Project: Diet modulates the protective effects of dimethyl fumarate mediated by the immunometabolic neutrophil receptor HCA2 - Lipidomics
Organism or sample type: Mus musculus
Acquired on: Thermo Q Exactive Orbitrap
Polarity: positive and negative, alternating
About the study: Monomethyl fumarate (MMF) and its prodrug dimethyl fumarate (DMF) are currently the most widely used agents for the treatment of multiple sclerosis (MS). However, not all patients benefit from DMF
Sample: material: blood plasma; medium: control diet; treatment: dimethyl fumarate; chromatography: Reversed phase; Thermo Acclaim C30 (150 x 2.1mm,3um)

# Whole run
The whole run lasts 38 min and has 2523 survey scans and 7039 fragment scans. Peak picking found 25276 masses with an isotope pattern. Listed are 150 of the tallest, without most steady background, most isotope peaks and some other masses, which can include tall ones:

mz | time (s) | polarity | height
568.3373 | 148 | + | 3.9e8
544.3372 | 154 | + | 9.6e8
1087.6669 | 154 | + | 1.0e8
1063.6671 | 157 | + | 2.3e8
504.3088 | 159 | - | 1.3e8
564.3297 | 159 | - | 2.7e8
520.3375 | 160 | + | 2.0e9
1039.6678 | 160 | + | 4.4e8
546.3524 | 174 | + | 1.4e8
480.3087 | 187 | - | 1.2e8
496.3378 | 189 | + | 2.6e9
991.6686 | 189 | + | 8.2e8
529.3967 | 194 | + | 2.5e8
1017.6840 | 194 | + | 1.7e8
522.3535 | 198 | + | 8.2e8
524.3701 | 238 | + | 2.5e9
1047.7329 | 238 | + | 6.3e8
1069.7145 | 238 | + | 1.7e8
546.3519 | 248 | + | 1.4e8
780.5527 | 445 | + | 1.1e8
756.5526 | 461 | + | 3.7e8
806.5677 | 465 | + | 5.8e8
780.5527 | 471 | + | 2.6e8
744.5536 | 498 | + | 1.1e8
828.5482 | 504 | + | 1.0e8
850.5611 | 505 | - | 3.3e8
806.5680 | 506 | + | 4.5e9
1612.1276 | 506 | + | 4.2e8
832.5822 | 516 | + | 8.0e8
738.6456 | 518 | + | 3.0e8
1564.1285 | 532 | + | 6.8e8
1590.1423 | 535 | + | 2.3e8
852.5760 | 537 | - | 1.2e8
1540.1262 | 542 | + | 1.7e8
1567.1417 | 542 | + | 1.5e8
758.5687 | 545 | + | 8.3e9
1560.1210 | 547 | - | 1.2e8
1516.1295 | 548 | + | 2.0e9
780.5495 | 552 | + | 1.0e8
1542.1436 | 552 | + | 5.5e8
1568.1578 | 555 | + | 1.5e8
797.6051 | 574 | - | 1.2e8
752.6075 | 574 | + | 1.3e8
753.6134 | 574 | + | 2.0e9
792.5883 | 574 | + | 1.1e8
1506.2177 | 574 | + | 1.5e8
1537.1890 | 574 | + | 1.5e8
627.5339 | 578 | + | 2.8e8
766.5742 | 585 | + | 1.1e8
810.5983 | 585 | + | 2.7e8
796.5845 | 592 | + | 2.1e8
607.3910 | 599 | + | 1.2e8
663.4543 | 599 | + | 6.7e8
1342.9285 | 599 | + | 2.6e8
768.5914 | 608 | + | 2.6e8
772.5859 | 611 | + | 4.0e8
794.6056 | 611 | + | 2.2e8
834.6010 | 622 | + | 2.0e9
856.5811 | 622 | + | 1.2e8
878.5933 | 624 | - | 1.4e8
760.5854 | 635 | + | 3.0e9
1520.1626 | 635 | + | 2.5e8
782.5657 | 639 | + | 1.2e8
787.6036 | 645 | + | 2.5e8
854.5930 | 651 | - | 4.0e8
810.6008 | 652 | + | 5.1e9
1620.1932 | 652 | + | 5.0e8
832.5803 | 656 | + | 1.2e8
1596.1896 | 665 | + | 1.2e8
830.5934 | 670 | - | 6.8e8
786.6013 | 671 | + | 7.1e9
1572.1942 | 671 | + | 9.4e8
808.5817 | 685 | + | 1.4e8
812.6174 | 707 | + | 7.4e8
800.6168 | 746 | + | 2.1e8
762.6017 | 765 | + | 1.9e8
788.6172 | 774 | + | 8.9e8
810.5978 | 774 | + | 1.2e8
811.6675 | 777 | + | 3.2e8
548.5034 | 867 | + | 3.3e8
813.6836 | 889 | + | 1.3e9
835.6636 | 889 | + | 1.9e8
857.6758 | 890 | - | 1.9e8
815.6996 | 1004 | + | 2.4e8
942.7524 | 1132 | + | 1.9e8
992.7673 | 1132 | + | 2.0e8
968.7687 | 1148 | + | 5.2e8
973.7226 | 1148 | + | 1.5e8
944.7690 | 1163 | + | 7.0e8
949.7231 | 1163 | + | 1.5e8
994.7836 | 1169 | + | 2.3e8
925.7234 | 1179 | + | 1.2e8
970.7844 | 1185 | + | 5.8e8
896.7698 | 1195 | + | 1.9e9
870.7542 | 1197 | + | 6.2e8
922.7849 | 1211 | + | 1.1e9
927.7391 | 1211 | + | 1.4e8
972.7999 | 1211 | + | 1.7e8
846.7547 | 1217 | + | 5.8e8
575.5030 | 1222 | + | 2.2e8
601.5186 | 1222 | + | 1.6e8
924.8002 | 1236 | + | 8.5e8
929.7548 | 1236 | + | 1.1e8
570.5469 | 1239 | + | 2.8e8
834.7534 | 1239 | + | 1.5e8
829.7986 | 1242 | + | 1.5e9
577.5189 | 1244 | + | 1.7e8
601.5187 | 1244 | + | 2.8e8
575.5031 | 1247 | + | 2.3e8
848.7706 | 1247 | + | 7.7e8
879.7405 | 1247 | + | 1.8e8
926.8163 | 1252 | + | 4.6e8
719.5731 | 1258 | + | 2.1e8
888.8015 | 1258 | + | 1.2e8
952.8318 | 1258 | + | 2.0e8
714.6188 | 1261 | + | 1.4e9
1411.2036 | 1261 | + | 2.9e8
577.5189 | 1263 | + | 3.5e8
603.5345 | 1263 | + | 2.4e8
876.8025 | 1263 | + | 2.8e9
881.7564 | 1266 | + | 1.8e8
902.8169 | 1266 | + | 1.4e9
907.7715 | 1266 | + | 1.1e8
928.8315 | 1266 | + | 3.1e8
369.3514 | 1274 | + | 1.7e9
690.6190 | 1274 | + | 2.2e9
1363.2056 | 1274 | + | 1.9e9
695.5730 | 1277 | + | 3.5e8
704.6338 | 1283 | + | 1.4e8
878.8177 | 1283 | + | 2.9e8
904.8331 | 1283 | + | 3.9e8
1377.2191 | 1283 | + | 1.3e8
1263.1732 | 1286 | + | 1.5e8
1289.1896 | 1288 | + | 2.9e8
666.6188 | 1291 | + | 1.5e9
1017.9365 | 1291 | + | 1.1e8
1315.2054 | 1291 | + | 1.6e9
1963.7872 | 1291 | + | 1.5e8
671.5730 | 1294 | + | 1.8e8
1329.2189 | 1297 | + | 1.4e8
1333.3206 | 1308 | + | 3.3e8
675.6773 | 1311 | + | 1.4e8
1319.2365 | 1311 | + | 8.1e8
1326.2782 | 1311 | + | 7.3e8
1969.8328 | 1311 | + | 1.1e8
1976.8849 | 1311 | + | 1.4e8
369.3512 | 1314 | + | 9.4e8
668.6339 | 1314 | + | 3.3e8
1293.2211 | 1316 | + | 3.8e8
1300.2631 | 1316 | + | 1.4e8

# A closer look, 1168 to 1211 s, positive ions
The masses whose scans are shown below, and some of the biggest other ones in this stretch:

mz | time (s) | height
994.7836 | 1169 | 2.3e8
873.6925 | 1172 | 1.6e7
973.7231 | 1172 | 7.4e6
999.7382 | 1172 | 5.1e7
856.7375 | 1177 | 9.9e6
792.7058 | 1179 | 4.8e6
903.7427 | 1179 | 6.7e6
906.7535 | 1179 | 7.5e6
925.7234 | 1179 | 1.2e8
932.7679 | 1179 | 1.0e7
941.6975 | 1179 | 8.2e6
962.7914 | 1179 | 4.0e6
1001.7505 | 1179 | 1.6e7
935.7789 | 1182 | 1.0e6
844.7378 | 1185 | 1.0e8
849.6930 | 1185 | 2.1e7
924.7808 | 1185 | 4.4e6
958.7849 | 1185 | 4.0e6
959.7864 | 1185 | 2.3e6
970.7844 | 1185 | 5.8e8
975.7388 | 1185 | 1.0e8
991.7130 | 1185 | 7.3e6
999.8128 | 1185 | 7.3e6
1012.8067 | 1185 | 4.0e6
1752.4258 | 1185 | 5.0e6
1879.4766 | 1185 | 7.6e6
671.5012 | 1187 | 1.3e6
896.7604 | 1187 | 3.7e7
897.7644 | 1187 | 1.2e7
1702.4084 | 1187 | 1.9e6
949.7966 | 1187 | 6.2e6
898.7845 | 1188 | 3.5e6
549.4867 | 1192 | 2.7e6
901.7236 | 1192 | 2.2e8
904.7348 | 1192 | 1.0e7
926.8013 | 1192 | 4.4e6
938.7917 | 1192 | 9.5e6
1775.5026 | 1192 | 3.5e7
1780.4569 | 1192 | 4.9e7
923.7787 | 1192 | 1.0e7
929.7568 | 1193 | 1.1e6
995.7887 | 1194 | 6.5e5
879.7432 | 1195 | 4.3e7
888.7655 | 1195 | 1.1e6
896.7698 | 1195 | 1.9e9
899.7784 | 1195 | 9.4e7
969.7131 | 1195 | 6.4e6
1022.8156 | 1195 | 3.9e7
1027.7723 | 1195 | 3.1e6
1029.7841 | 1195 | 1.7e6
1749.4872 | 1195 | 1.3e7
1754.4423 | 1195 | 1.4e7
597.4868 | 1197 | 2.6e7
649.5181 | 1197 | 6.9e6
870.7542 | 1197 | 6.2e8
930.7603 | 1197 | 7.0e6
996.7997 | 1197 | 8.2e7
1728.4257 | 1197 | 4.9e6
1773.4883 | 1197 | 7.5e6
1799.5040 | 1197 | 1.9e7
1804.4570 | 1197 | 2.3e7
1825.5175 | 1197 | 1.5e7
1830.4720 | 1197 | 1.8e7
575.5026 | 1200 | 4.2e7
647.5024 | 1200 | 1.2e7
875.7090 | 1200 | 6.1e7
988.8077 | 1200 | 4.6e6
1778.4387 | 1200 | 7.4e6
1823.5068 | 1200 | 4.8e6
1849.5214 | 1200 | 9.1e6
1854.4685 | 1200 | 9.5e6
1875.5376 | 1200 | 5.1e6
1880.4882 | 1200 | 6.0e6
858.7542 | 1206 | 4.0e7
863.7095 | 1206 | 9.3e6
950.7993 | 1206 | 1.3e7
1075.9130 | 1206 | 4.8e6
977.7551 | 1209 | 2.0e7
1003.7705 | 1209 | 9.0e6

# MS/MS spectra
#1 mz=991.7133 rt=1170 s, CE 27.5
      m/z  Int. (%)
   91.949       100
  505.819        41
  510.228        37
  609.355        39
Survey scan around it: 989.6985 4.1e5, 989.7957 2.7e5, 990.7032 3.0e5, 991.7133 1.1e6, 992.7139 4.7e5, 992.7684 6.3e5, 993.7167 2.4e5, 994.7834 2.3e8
Best ion formula, uncertain: C63H100KO6+. Another ion of the same compound would help confirm this. Much of the strong signal is not assigned to this ion.

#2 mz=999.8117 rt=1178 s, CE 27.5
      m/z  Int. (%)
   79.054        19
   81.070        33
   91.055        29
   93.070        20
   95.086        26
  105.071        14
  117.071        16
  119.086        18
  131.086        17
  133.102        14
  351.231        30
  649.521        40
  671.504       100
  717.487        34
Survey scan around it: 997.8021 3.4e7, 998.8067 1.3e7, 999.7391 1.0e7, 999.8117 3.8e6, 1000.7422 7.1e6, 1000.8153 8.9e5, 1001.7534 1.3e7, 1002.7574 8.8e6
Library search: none. No confident formula. By mass alone: 133.102 C10H13+, 131.086 C10H11+, 119.086 C9H11+, 117.071 C9H9+, 105.071 C8H9+, 95.086 C7H11+, 93.070 C7H9+, 91.055 C7H7+, 81.070 C6H9+, 79.054 C6H7+. The spectrum may be mixed.

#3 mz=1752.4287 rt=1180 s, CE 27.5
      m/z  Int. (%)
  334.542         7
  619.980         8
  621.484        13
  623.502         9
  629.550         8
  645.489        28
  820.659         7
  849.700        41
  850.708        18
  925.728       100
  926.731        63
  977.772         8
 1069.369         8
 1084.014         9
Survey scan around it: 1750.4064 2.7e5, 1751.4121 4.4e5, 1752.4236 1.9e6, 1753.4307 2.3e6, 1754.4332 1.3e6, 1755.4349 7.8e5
Best ion formula, uncertain: C112H192NaO12+. Another ion of the same compound would help confirm this. Much of the strong signal is not assigned to this ion.

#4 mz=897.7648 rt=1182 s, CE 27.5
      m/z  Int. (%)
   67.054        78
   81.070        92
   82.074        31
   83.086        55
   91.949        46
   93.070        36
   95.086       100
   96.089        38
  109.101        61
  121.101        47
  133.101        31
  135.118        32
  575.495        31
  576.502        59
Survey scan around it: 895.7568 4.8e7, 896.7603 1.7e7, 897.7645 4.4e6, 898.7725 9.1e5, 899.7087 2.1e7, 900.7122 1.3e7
Ion formula C56H101N2O6+; adduct and structure open. Another ion of the same compound would help confirm this. (p = 0.95).
Annotated peaks: 67.054 = C5H7+; 81.070 = C6H9+; 83.086 = C6H11+; 93.070 = C7H9+; 95.086 = C7H11+; 109.101 = C8H13+; 121.101 = C9H13+; 133.101 = C10H13+; 135.118 = C10H15+; 575.495 = C36H65NO4+•; 576.502 = C36H66NO4+

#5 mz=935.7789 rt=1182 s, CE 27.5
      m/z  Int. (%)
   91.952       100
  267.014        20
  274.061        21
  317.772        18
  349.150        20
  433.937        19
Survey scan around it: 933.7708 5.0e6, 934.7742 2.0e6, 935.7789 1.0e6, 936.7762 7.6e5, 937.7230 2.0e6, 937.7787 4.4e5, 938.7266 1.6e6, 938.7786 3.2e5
Best ion formula, uncertain: C59H103N2O6+. Another ion of the same compound would help confirm this. Much of the strong signal is not assigned to this ion.

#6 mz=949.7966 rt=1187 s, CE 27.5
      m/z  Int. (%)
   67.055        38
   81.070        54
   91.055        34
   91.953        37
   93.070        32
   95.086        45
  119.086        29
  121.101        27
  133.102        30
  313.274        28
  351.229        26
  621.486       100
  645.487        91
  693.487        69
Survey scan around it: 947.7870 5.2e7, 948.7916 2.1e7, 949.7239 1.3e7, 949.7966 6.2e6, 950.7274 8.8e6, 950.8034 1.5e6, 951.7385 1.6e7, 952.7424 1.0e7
Best ion formula, uncertain: C60H105N2O6+. Another ion of the same compound would help confirm this. (p = 0.88) The spectrum may be mixed.
Annotated peaks: 67.055 = C5H7+; 81.070 = C6H9+; 91.055 = C7H7+; 93.070 = C7H9+; 95.086 = C7H11+; 119.086 = C9H11+; 121.101 = C9H13+; 133.102 = C10H13+; 313.274 = C19H37O3+; 351.229 = C19H31N2O4+; 645.487 = C38H65N2O6+

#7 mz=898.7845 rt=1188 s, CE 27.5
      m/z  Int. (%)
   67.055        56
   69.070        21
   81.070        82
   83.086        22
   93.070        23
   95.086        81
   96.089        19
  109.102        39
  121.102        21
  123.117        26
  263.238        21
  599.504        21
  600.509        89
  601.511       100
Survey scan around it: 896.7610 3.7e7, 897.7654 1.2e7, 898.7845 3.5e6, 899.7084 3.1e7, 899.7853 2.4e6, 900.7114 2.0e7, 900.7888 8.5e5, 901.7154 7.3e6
Ion formula C57H104NO6+; adduct and structure open. (p = 1.00).
Annotated peaks: 67.055 = C5H7+; 69.070 = C5H9+; 81.070 = C6H9+; 83.086 = C6H11+; 93.070 = C7H9+; 95.086 = C7H11+; 109.102 = C8H13+; 121.102 = C9H13+; 123.117 = C9H15+; 263.238 = C18H31O+; 599.504 = C39H67O4+; 601.511 = C38H67NO4+•

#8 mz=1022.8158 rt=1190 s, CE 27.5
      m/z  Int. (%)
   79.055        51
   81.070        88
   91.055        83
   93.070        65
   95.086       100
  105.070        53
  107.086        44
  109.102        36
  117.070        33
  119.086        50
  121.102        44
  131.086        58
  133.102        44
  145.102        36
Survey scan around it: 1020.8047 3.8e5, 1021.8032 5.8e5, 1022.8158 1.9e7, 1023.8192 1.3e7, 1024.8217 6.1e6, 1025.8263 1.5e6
Best ion formula, uncertain: C67H108NO6+.
Annotated peaks: 79.055 = C6H7+; 81.070 = C6H9+; 91.055 = C7H7+; 93.070 = C7H9+; 95.086 = C7H11+; 105.070 = C8H9+; 107.086 = C8H11+; 109.102 = C8H13+; 117.070 = C9H9+; 119.086 = C9H11+; 121.102 = C9H13+; 131.086 = C10H11+; 133.102 = C10H13+; 145.102 = C11H13+

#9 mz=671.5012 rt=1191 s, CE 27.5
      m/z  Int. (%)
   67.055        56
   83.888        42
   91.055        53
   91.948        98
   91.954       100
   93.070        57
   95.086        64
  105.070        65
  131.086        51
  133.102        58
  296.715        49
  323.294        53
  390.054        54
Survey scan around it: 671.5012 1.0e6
Ion formula C43H68NaO4+; adduct and structure open. Another ion of the same compound would help confirm this. (p = 0.93).
Annotated peaks: 67.055 = C5H7+; 91.055 = C7H7+; 93.070 = C7H9+; 95.086 = C7H11+; 105.070 = C8H9+; 131.086 = C10H11+; 133.102 = C10H13+

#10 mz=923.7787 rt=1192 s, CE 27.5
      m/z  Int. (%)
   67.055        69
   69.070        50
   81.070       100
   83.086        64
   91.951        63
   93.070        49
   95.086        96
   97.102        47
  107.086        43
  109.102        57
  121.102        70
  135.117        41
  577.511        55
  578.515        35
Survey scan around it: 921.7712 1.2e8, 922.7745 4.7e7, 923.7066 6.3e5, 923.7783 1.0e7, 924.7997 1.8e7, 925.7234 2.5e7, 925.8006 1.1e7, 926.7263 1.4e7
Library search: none. No confident formula. By mass alone: 135.117 C10H15+, 121.102 C9H13+, 109.102 C8H13+, 107.086 C8H11+, 97.102 C7H13+, 95.086 C7H11+, 93.070 C7H9+, 83.086 C6H11+, 81.070 C6H9+, 69.070 C5H9+, 67.055 C5H7+.

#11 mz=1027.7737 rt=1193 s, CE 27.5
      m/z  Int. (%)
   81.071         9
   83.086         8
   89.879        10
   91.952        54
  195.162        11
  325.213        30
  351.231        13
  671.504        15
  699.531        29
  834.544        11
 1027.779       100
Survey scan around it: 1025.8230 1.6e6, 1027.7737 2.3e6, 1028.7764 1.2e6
Ion formula C67H104NaO6+; adduct and structure open. Another ion of the same compound would help confirm this. (p = 0.97).
Annotated peaks: 81.071 = C6H9+; 83.086 = C6H11+; 325.213 = C20H30NaO2+; 699.531 = C45H72NaO4+; 1027.779 = C67H104NaO6+ precursor

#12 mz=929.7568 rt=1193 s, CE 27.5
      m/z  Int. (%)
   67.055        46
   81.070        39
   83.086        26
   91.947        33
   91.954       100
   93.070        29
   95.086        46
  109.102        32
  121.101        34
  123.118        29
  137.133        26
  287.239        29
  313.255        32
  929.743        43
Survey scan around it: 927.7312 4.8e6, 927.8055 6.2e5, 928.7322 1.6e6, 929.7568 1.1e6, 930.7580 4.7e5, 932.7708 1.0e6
Best ion formula, uncertain: C59H102NaO6+. The call may need more than this one scan. (p = 0.67).
Annotated peaks: 67.055 = C5H7+; 81.070 = C6H9+; 83.086 = C6H11+; 93.070 = C7H9+; 95.086 = C7H11+; 109.102 = C8H13+; 121.101 = C9H13+; 123.118 = C9H15+; 137.133 = C10H17+; 287.239 = C20H31O+; 313.255 = C22H33O+

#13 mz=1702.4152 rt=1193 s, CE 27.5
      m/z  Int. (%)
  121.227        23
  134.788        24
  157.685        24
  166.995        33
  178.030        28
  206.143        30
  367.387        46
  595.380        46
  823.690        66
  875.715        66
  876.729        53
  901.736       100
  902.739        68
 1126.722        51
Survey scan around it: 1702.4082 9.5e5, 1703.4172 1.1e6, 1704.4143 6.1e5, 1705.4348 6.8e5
Best ion formula, uncertain: C110H189O12+. Another ion of the same compound would help confirm this. Much of the strong signal is not assigned to this ion.

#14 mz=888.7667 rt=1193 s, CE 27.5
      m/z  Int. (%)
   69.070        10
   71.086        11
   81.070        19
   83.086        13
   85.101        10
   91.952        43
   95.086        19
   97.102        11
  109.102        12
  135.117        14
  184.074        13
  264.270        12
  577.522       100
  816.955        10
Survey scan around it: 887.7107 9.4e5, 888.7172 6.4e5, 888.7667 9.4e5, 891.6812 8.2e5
Best ion formula, uncertain: C55H102NO7+.
Annotated peaks: 69.070 = C5H9+; 71.086 = C5H11+; 81.070 = C6H9+; 83.086 = C6H11+; 85.101 = C6H13+; 95.086 = C7H11+; 97.102 = C7H13+; 109.102 = C8H13+; 135.117 = C10H15+; 264.270 = C18H34N+; 577.522 = C37H69O4+

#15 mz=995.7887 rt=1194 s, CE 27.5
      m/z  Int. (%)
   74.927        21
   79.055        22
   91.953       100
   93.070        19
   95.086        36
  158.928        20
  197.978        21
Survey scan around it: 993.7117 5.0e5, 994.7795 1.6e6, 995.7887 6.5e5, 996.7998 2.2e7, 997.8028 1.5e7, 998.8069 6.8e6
Best ion formula, uncertain: C65H104NO6+. The selected precursor is its M+1 isotope peak.

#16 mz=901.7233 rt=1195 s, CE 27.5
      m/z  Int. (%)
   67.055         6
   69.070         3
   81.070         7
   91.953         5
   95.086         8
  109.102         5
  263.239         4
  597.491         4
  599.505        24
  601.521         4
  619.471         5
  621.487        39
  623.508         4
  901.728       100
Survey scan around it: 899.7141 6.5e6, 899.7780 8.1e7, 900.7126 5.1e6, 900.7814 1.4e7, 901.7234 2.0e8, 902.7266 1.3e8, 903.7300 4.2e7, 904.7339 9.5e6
Best ion formula, uncertain: C57H98NaO6+.
Annotated peaks: 67.055 = C5H7+; 69.070 = C5H9+; 81.070 = C6H9+; 95.086 = C7H11+; 109.102 = C8H13+; 263.239 = C18H31O+; 623.508 = C41H67O4+; 901.728 = C57H98NaO6+ precursor

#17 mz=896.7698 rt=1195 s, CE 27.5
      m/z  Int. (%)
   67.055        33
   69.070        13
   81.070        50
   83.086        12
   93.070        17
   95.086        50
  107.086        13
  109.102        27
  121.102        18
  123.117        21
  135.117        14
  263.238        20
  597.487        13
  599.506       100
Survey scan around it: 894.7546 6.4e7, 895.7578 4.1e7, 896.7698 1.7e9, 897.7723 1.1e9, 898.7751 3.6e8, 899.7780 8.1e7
Comes out with scan 16, and together they fit one molecule, C57H98O6, as [M+Na]+ there and [M+NH4]+ here. [M+NH4]+ of TG 54:6, C57H98O6 (rule-based lipid annotation). Only the total of carbons and double bonds is known.
Annotated peaks: 67.055 = C5H7+; 69.070 = C5H9+; 81.070 = C6H9+; 83.086 = C6H11+; 93.070 = C7H9+; 95.086 = C7H11+; 107.086 = C8H11+; 109.102 = C8H13+; 121.102 = C9H13+; 123.117 = C9H15+; 135.117 = C10H15+; 263.238 = C18H31O+; 597.487 = C39H65O4+; 599.506 = C39H67O4+

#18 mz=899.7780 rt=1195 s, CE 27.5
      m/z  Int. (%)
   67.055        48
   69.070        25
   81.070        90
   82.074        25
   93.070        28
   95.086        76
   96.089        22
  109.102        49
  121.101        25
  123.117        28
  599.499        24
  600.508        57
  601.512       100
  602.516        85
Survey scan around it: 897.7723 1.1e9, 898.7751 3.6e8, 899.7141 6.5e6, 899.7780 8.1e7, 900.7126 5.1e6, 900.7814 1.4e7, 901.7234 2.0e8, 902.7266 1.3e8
Best ion formula, uncertain: C56H103N2O6+. Another ion of the same compound would help confirm this. (p = 0.74).
Annotated peaks: 67.055 = C5H7+; 69.070 = C5H9+; 81.070 = C6H9+; 93.070 = C7H9+; 95.086 = C7H11+; 109.102 = C8H13+; 121.101 = C9H13+; 123.117 = C9H15+; 599.499 = C34H67N2O6+; 601.512 = C38H67NO4+•; 602.516 = C38H68NO4+

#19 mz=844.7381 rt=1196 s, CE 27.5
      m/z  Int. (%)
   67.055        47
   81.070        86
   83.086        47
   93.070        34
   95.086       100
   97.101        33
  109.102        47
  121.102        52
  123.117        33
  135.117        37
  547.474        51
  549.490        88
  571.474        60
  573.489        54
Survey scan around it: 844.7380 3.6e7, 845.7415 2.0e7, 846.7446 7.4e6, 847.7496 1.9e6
Level 3: TG 50:4 | C53H94O6 | [M+NH4]+. Sum composition; the individual chains are not resolved.
Annotated peaks: 67.055 = C5H7+; 81.070 = C6H9+; 83.086 = C6H11+; 93.070 = C7H9+; 95.086 = C7H11+; 97.101 = C7H13+; 109.102 = C8H13+; 121.102 = C9H13+; 123.117 = C9H15+; 135.117 = C10H15+; 547.474 = C35H63O4+; 549.490 = C35H65O4+; 571.474 = C37H63O4+; 573.489 = C37H65O4+

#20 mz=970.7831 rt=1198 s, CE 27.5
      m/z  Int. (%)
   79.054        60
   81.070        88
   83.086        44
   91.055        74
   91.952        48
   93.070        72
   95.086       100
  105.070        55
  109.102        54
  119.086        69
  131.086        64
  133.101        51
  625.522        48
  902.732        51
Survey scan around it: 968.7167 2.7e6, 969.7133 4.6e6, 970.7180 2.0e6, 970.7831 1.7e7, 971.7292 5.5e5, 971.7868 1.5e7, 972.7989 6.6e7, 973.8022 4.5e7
This mass peaks at the same time as that of scan 1, and the two masses fit one molecule, C63H100O6, as [M+K]+ there and [M+NH4]+ here. That would make the ion C63H104NO6+.
Annotated peaks: 79.054 = C6H7+; 81.070 = C6H9+; 83.086 = C6H11+; 91.055 = C7H7+; 93.070 = C7H9+; 95.086 = C7H11+; 105.070 = C8H9+; 109.102 = C8H13+; 119.086 = C9H11+; 131.086 = C10H11+; 133.101 = C10H13+; 625.522 = C41H69O4+; 902.732 = C58H96NO6+ (C5H8 lost)

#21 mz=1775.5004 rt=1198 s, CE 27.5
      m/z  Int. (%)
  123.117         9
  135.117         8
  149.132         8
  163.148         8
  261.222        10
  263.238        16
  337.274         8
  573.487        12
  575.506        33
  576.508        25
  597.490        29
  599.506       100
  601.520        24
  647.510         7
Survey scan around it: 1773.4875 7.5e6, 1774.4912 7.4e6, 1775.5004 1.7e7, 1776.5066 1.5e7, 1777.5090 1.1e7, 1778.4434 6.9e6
Comes out with scan 17, and the two masses fit one molecule, C57H98O6, as [M+NH4]+ there and [2M+NH4]+ here. That would make the ion C114H200NO12+.

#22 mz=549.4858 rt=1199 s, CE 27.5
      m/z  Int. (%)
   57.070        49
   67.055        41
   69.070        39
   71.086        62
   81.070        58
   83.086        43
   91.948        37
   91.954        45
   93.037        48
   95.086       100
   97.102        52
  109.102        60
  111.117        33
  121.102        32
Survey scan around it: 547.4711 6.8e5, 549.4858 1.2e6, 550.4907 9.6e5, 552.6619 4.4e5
Likely formula C35H66O5 ([M+H-H2O]+, ion C35H65O4+). (p = 0.94).
Annotated peaks: 57.070 = C4H9+; 67.055 = C5H7+; 69.070 = C5H9+; 71.086 = C5H11+; 81.070 = C6H9+; 83.086 = C6H11+; 95.086 = C7H11+; 97.102 = C7H13+; 109.102 = C8H13+; 111.117 = C8H15+; 121.102 = C9H13+

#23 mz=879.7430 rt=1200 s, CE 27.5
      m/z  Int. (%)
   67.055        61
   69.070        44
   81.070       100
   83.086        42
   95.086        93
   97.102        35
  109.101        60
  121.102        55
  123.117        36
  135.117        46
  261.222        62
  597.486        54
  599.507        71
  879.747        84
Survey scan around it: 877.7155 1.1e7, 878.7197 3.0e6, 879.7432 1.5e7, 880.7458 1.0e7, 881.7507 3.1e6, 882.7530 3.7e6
Appears at about the same time as scan 17, and the two masses fit one molecule, C57H98O6, as [M+NH4]+ there and [M+H]+ here. The ion is then C57H99O6+.
Annotated peaks: 67.055 = C5H7+; 69.070 = C5H9+; 81.070 = C6H9+; 83.086 = C6H11+; 95.086 = C7H11+; 97.102 = C7H13+; 109.101 = C8H13+; 121.102 = C9H13+; 123.117 = C9H15+; 135.117 = C10H15+; 261.222 = C18H29O+; 597.486 = C39H65O4+; 599.507 = C39H67O4+; 879.747 = C57H99O6+ precursor

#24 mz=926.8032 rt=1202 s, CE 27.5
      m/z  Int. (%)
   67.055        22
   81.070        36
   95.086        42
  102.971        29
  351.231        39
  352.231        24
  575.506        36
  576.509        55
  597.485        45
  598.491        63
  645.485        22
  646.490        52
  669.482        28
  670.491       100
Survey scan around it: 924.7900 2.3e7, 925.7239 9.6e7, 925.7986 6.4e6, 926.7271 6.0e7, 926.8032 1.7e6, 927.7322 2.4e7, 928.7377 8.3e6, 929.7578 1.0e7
Best ion formula, uncertain: C59H106NO6+. The selected precursor is its M+2 isotope peak. The spectrum may be mixed.

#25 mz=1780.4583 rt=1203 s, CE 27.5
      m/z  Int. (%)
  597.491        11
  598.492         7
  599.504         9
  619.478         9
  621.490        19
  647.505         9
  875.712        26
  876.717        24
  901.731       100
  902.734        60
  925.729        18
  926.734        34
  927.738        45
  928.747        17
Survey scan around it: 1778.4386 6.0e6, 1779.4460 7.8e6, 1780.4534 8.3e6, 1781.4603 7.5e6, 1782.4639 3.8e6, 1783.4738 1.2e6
Appears at about the same time as scan 17, and together they fit one molecule, C57H98O6, as [M+NH4]+ there and [2M+Na]+ here. That would make the ion C114H196NaO12+.

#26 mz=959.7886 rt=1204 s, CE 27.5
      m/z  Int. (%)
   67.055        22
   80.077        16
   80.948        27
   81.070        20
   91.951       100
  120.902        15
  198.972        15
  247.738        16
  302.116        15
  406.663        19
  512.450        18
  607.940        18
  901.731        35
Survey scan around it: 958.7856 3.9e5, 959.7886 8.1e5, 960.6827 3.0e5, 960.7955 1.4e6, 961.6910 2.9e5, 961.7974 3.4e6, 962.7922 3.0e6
Best ion formula, uncertain: C62H104NO6+. The selected precursor is its M+1 isotope peak.

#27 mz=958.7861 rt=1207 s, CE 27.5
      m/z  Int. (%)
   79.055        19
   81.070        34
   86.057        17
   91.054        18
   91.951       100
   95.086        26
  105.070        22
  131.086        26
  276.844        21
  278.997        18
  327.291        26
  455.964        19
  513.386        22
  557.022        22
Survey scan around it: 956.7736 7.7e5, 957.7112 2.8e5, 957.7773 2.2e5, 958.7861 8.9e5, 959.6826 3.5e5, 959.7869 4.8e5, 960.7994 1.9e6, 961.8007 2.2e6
Best ion formula, uncertain: C62H104NO6+.

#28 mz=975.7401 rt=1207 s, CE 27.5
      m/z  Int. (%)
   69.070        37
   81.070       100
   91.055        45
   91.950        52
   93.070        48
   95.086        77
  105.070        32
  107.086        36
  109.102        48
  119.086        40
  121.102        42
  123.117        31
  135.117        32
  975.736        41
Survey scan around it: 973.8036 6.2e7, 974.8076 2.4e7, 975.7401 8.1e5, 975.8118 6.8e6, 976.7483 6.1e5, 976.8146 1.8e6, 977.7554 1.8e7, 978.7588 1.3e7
This mass peaks at the same time as that of scan 1, and the two masses fit one molecule, C63H100O6, as [M+K]+ there and [M+Na]+ here. The ion is then C63H100NaO6+.
Annotated peaks: 69.070 = C5H9+; 81.070 = C6H9+; 91.055 = C7H7+; 93.070 = C7H9+; 95.086 = C7H11+; 105.070 = C8H9+; 107.086 = C8H11+; 109.102 = C8H13+; 119.086 = C9H11+; 121.102 = C9H13+; 123.117 = C9H15+; 135.117 = C10H15+; 975.736 = C63H100NaO6+ precursor

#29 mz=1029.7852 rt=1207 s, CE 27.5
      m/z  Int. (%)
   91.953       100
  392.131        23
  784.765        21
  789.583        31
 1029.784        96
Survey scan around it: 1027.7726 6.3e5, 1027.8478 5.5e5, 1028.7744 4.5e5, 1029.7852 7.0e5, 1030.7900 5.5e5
Best ion formula, uncertain: C67H106NaO6+. Another ion of the same compound would help confirm this.

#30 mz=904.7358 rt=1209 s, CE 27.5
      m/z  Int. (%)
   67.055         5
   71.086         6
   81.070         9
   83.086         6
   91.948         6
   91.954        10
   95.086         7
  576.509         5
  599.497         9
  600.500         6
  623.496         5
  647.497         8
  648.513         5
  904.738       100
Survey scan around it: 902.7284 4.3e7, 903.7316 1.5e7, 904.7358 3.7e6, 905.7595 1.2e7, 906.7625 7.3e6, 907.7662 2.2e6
Best ion formula, uncertain: C58H98NO6+. This scan alone may not settle the call. (p = 0.70).
Annotated peaks: 67.055 = C5H7+; 71.086 = C5H11+; 81.070 = C6H9+; 83.086 = C6H11+; 95.086 = C7H11+; 600.500 = C38H66NO4+; 623.496 = C40H65NO4+•; 647.497 = C42H65NO4+•; 648.513 = C43H68O4+•; 904.738 = C58H98NO6+ precursor

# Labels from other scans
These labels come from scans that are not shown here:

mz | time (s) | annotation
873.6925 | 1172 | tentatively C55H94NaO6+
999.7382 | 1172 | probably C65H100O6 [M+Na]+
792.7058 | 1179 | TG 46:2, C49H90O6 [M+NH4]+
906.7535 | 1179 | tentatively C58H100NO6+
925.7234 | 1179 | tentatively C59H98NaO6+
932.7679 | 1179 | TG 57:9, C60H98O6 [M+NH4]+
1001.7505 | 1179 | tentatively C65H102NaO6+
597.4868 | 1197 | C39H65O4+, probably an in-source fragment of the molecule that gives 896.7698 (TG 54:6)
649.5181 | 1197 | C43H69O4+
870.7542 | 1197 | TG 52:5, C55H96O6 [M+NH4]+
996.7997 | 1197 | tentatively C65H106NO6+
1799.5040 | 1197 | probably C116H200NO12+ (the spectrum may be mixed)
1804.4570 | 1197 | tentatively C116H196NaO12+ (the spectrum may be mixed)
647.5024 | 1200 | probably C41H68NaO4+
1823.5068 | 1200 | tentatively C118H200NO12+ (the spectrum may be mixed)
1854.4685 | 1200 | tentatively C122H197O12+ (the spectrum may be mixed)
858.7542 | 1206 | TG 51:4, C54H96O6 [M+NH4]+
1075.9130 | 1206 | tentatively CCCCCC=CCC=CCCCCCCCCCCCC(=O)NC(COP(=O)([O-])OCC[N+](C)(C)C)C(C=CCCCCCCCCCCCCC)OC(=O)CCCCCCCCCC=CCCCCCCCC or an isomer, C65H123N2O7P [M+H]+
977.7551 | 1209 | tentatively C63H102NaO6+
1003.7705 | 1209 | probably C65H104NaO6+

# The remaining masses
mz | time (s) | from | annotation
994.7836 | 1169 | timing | probably [M+NH4]+ of the molecule that gives 999.7382 (C65H100O6)
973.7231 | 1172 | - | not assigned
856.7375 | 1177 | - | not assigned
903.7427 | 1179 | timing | probably [M+H]+ of the molecule that gives 925.7234 (tentatively C59H98O6)
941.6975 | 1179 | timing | probably [M+K]+ of the molecule that gives 925.7234 (tentatively C59H98O6)
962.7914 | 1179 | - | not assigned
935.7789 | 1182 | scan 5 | tentatively C59H103N2O6+ (the spectrum may be mixed)
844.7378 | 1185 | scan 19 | TG 50:4, C53H94O6 [M+NH4]+
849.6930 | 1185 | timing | probably [M+Na]+ of the molecule that gives 844.7378 (TG 50:4)
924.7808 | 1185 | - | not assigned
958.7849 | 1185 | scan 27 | tentatively C62H104NO6+
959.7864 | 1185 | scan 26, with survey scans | probably an isotope peak of 958.7849
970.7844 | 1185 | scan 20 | C63H104NO6+, which with 975.7388 and 991.7130 fits [M+NH4]+ of C63H100O6
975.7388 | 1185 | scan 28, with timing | probably [M+Na]+ of the molecule that gives 970.7844 (C63H100O6)
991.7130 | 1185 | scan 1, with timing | probably [M+K]+ of the molecule that gives 970.7844 (C63H100O6)
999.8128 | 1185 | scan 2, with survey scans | probably an isotope peak of 996.7960
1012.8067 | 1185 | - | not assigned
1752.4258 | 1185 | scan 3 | tentatively C112H192NaO12+ (the spectrum may be mixed)
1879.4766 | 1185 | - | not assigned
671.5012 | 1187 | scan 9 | probably C43H68NaO4+
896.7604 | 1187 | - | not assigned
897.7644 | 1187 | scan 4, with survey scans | probably an isotope peak of 896.7604, and not the ion that its scan alone suggests
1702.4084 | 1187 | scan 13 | tentatively C110H189O12+ (the spectrum may be mixed)
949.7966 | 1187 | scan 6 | tentatively C60H105N2O6+ (the spectrum may be mixed)
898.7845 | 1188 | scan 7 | C57H104NO6+
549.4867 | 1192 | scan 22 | probably C35H66O5 [M+H-H2O]+
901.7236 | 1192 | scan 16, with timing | probably [M+Na]+ of the molecule that gives 896.7698 (TG 54:6)
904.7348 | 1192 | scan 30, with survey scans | probably an isotope peak of 901.7236, and not the ion that its scan alone suggests
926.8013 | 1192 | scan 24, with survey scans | probably an isotope peak of 924.8000
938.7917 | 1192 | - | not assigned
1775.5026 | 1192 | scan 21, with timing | probably [2M+NH4]+ of the molecule that gives 896.7698 (TG 54:6)
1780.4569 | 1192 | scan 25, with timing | probably [2M+Na]+ of the molecule that gives 896.7698 (TG 54:6)
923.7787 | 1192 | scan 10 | not assigned
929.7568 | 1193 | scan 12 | tentatively C59H102NaO6+
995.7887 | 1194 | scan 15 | perhaps an isotope peak of C65H104NO6+
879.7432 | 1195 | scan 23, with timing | probably [M+H]+ of the molecule that gives 896.7698 (TG 54:6)
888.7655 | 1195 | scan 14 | tentatively C55H102NO7+
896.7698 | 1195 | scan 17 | TG 54:6, C57H98O6 [M+NH4]+
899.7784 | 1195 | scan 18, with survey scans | probably an isotope peak of 896.7698, and not the ion that its scan alone suggests
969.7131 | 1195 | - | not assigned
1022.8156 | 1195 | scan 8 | tentatively C67H108NO6+
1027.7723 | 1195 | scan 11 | probably C67H104NaO6+
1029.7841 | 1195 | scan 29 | tentatively C67H106NaO6+
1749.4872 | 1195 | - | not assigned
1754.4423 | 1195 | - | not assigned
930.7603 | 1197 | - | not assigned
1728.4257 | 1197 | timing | probably [2M+Na]+ of the molecule that gives 870.7542 (TG 52:5)
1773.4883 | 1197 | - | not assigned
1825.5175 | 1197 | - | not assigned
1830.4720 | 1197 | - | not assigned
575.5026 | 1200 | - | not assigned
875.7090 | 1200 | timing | probably [M+Na]+ of the molecule that gives 870.7542 (TG 52:5)
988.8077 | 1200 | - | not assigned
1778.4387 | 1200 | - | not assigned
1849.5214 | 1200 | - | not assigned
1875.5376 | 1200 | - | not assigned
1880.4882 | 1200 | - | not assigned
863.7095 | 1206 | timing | probably [M+Na]+ of the molecule that gives 858.7542 (TG 51:4)
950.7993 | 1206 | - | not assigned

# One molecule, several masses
- At 1172 s, 2 masses probably come from one molecule, C65H100O6: 999.7382 [M+Na]+ and 994.7836 [M+NH4]+.
- At 1179 s, 3 masses probably come from one molecule, C59H98O6: 925.7234 [M+Na]+, 903.7427 [M+H]+ and 941.6975 [M+K]+.
- At 1185 s, 2 masses probably come from one molecule, TG 50:4 (C53H94O6): 844.7378 [M+NH4]+ and 849.6930 [M+Na]+.
- At 1185 s, 3 masses probably come from one molecule, C63H100O6: 970.7844 [M+NH4]+, 975.7388 [M+Na]+ and 991.7130 [M+K]+.
- At 1195 s, 6 masses probably come from one molecule, TG 54:6 (C57H98O6): 896.7698 [M+NH4]+, 879.7432 [M+H]+, 901.7236 [M+Na]+, 1780.4569 [2M+Na]+, 1775.5026 [2M+NH4]+ and 597.4868 fragment.
- At 1197 s, 3 masses probably come from one molecule, TG 52:5 (C55H96O6): 870.7542 [M+NH4]+, 875.7090 [M+Na]+ and 1728.4257 [2M+Na]+.
- At 1206 s, 2 masses probably come from one molecule, TG 51:4 (C54H96O6): 858.7542 [M+NH4]+ and 863.7095 [M+Na]+.